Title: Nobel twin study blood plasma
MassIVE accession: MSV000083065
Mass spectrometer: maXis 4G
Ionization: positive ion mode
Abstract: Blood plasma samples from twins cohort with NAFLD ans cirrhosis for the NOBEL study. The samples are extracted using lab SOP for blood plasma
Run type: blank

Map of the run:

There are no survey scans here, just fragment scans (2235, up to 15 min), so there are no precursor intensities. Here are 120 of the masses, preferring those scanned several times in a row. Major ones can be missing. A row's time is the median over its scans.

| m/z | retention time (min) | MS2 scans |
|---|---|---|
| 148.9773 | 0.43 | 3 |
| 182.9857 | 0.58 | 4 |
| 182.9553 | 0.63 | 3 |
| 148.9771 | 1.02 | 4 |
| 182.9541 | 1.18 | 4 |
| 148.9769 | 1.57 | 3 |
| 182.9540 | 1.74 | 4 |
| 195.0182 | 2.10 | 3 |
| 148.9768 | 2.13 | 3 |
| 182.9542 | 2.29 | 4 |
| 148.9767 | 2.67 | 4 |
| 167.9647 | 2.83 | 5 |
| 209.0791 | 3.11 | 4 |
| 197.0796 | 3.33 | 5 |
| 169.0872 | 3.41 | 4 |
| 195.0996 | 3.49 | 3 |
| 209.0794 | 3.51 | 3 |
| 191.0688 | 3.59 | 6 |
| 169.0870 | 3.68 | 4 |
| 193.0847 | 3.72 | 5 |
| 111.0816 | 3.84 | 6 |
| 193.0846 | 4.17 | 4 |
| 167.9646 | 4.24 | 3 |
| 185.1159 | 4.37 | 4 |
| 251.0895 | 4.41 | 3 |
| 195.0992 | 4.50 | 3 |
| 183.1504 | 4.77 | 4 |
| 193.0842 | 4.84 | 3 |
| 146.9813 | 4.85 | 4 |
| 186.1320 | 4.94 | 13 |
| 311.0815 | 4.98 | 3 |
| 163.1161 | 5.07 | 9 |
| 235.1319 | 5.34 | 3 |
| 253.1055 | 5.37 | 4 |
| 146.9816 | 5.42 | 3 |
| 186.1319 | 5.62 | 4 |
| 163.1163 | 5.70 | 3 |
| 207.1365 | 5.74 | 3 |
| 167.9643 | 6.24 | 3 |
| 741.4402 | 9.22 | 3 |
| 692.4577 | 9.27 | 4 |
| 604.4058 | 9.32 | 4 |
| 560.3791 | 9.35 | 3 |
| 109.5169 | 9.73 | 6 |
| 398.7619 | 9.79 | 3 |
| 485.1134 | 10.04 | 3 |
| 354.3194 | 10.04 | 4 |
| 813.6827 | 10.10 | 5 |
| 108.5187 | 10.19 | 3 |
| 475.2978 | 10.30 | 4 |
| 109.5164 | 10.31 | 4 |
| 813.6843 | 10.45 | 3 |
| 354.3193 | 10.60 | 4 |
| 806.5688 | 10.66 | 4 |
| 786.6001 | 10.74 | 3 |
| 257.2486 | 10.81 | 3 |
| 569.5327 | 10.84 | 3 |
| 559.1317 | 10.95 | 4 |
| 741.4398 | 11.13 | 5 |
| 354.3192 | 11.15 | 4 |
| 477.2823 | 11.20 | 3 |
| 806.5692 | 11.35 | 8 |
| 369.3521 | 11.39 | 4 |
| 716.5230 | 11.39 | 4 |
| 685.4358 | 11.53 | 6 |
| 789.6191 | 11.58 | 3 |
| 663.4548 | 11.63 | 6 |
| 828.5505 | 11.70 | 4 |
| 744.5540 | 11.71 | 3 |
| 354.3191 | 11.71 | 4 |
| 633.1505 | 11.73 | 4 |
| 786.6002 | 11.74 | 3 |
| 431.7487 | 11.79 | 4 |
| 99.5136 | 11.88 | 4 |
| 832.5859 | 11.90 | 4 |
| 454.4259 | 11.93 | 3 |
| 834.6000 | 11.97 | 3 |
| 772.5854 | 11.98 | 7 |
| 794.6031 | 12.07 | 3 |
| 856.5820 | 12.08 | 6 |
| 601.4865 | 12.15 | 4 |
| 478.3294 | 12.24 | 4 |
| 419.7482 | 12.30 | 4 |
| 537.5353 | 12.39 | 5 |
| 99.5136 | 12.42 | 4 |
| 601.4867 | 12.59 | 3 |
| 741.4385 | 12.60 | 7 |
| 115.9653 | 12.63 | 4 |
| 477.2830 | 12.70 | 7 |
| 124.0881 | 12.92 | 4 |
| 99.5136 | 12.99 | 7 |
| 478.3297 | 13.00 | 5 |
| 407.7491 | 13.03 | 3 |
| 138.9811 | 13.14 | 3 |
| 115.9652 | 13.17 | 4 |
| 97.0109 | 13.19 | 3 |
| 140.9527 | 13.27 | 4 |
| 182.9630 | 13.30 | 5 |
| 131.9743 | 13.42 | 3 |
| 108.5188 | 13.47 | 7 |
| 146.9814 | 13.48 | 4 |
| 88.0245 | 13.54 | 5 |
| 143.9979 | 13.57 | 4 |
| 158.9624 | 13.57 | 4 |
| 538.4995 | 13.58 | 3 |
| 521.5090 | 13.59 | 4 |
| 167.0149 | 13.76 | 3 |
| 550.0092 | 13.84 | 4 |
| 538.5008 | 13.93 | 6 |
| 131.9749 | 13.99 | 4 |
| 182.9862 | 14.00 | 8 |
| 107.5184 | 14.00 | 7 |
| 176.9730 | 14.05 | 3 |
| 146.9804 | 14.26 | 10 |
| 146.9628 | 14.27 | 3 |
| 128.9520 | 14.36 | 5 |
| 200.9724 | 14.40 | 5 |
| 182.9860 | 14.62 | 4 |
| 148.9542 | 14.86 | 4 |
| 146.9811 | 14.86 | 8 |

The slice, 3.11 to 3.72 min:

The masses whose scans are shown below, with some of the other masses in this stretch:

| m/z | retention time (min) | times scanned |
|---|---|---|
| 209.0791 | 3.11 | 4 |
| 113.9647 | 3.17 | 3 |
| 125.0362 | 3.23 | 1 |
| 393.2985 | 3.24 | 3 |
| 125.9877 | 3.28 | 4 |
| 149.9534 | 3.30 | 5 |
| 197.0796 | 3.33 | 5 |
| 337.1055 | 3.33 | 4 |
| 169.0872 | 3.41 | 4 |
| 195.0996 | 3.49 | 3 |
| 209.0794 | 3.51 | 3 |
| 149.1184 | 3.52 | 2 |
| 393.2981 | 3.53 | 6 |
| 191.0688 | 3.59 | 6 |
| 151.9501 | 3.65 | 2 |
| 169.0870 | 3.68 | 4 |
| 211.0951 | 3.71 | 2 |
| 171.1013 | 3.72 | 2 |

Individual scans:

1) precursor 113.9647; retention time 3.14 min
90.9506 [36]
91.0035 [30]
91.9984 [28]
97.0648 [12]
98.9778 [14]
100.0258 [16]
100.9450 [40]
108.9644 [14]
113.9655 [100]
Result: Reads as inorganic or metal-containing ion. This scan alone may not settle the call.

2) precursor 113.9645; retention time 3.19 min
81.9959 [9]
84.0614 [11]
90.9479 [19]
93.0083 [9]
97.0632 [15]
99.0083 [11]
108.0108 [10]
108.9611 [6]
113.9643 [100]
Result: Reads as inorganic or metal-containing ion. This scan alone may not settle the call.

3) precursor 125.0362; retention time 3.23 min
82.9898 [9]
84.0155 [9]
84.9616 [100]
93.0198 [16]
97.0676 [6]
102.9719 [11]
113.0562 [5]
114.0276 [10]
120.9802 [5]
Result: Likely formula C3H9O3P ([M+H]+, ion C3H10O3P+). Some main peaks are unassigned, so the spectrum may be mixed.

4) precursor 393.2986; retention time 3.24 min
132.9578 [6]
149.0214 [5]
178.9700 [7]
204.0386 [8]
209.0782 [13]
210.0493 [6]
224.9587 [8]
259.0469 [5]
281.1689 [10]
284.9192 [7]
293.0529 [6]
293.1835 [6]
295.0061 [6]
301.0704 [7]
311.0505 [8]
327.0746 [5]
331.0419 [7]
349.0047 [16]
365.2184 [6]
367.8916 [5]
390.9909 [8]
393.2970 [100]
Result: Composition C22H42NaO4+; not identified further. Another ion of the same compound would help confirm this.

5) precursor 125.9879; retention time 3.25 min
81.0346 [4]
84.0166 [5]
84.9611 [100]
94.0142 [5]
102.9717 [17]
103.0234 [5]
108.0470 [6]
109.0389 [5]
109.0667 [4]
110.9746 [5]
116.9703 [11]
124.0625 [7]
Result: Reads as inorganic or metal-containing ion.

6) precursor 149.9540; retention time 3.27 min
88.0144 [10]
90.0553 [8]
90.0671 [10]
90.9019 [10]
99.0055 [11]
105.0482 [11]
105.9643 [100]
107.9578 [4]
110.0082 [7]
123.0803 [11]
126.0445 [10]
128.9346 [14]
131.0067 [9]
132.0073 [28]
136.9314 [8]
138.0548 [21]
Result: Precursor loses CO2 to 105.9643.

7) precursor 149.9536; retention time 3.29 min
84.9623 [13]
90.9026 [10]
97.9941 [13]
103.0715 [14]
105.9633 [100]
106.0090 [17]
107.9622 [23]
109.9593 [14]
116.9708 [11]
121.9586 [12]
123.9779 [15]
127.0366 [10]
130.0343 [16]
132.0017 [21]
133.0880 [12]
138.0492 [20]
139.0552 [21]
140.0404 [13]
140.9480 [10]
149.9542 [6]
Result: Precursor loses CO to 121.9586, CO2 to 105.9633.

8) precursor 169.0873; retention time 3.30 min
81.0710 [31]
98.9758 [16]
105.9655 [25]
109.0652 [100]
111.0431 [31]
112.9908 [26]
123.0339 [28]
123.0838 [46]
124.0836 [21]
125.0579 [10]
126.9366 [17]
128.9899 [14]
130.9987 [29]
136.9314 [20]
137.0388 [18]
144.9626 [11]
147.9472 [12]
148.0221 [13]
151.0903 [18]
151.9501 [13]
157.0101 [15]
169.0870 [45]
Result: Precursor loses C2H4O2 to 109.0652.

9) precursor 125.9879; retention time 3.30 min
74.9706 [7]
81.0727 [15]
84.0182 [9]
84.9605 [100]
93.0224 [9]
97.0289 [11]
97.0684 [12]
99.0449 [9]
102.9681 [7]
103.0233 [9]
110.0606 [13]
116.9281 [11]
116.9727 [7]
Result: Ion formula probably C3H6Cl2N+. This scan alone may not settle the call.
Assigned peaks:
  84.9605 CH3Cl2+ (C2H3N lost)

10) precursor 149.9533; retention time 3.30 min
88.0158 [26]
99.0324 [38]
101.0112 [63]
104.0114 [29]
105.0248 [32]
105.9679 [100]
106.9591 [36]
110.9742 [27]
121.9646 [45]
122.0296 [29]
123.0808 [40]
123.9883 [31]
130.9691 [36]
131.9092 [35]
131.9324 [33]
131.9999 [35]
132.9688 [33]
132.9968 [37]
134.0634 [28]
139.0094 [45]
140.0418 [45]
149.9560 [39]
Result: Reads as inorganic or metal-containing ion. This scan alone may not settle the call.

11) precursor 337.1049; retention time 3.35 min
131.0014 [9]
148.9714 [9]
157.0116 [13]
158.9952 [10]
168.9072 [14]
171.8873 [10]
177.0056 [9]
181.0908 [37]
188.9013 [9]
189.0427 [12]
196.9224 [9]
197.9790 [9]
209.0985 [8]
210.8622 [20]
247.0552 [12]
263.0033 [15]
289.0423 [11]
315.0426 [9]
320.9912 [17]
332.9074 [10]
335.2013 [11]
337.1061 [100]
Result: Ion formula probably C15H22KO6+. Another ion of the same compound would help confirm this. Some main peaks are unassigned, so the spectrum may be mixed.

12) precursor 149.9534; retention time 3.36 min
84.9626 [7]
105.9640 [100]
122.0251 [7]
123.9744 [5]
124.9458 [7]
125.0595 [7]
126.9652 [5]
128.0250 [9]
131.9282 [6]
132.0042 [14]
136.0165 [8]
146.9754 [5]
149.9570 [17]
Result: Reads as inorganic or metal-containing ion.

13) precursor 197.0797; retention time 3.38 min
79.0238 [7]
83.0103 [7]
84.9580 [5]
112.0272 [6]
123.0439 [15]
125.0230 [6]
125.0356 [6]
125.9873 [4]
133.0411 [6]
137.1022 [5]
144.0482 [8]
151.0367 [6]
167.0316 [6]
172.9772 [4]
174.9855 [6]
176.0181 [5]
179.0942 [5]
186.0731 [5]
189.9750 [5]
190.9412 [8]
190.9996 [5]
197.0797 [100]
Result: Ion formula probably C10H13O4+. Another ion of the same compound would help confirm this.

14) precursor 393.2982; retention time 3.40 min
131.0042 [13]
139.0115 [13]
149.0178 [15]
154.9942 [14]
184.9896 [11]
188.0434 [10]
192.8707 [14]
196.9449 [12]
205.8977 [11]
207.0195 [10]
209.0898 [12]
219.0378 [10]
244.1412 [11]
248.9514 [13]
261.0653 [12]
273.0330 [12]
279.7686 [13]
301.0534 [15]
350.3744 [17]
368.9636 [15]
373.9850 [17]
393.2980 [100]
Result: Ion formula probably C22H42NaO4+. Another ion of the same compound would help confirm this. Some main peaks are unassigned, so the spectrum may be mixed.

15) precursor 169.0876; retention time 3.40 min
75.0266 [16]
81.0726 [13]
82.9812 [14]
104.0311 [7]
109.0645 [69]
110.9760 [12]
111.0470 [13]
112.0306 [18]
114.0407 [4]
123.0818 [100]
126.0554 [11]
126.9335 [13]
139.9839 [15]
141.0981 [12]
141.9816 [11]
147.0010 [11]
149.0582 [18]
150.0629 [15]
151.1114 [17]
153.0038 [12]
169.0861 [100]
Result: Precursor loses CH2O2 to 123.0818.

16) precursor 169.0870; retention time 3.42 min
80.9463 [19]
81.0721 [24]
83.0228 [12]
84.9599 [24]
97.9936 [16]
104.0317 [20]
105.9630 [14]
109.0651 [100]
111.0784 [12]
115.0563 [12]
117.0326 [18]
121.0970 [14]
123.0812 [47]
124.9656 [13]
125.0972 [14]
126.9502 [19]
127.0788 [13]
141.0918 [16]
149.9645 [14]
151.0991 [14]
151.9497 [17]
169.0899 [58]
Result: Precursor loses CO to 141.0918, CO2 to 125.0972, CH2O2 to 123.0812, C2H4O2 to 109.0651.

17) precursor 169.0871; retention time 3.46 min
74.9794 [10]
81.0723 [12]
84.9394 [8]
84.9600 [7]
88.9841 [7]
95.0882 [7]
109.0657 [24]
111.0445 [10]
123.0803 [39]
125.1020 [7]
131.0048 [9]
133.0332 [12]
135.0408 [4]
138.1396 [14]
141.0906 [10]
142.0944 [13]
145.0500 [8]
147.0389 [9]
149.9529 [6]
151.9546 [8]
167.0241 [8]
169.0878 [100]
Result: Precursor loses C2H4O2 to 109.0657.

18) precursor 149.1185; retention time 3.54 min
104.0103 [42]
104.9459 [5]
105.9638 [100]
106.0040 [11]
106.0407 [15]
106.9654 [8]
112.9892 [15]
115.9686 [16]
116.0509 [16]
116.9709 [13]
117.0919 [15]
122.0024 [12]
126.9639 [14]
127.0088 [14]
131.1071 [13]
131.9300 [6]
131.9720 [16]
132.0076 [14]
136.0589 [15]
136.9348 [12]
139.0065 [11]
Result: Precursor loses H2O to 131.1071, CH4O to 117.0919.

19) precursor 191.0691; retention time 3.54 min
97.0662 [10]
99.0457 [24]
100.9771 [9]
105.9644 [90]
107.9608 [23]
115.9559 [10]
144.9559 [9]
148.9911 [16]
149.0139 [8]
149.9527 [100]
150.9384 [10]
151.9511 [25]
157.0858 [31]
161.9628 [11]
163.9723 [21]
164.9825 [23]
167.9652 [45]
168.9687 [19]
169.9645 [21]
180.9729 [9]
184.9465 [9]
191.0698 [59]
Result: Reads as inorganic or metal-containing ion.

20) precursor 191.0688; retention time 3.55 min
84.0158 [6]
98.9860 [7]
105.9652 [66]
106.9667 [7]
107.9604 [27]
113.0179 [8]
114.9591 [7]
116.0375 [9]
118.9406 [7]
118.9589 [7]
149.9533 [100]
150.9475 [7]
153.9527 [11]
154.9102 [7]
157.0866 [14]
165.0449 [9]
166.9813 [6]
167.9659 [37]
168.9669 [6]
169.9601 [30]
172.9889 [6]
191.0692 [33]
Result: Reads as inorganic or metal-containing ion.

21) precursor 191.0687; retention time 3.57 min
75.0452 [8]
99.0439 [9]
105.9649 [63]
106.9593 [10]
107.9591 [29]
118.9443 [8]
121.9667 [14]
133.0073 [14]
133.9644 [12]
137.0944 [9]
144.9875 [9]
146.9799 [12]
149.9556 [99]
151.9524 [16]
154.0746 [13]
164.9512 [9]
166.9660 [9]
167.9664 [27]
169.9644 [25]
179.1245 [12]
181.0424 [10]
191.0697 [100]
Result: Reads as inorganic or metal-containing ion.

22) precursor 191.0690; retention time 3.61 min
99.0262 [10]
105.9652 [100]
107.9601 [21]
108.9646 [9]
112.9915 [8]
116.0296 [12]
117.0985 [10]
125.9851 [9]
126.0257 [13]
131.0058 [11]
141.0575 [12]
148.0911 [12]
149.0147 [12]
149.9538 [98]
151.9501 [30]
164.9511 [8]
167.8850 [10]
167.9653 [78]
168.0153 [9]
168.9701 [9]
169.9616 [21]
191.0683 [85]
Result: Reads as inorganic or metal-containing ion.

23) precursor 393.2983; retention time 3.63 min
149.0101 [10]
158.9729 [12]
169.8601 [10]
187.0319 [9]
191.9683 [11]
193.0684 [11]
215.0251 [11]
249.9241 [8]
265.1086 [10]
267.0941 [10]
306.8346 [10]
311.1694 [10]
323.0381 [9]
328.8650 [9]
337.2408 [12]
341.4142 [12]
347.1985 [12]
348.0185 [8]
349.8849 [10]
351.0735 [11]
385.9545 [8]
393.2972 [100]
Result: Ion formula probably C22H42NaO4+. Another ion of the same compound would help confirm this. Some main peaks are unassigned, so the spectrum may be mixed.

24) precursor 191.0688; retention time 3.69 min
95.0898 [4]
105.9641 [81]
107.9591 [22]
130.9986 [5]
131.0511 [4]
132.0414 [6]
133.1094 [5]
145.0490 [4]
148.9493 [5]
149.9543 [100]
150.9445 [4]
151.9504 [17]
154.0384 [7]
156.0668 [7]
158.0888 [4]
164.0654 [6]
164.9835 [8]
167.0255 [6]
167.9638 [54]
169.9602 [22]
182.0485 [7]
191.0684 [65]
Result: Reads as inorganic or metal-containing ion.

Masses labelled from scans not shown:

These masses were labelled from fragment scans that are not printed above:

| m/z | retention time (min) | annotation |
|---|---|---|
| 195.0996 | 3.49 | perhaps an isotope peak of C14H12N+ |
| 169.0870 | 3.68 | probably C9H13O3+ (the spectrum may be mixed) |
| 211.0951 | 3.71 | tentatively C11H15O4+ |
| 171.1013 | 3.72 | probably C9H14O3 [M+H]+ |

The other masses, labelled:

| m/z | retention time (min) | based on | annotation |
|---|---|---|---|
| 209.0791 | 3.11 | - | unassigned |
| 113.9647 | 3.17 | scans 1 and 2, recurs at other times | probably an inorganic or metal-containing ion (perhaps background, or a peak's tail) |
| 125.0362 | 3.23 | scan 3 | probably C3H9O3P [M+H]+ (the spectrum may be mixed) |
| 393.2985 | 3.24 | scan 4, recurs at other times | probably C22H42NaO4+ (perhaps background, or a peak's tail) |
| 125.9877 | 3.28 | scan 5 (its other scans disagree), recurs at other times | probably an inorganic or metal-containing ion (perhaps background, or a peak's tail) |
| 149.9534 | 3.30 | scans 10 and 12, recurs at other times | probably an inorganic or metal-containing ion (perhaps background, or a peak's tail) |
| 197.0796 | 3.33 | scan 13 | tentatively C10H13O4+ |
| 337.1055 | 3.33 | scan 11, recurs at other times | tentatively C15H22KO6+ (the spectrum may be mixed) (perhaps background, or a peak's tail) |
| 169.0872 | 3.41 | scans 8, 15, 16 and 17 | unassigned |
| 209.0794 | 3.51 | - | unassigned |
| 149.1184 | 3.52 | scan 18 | unassigned |
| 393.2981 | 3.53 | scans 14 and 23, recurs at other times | tentatively C22H42NaO4+ (the spectrum may be mixed) (perhaps background, or a peak's tail) |
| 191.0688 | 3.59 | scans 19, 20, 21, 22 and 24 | probably an inorganic or metal-containing ion |
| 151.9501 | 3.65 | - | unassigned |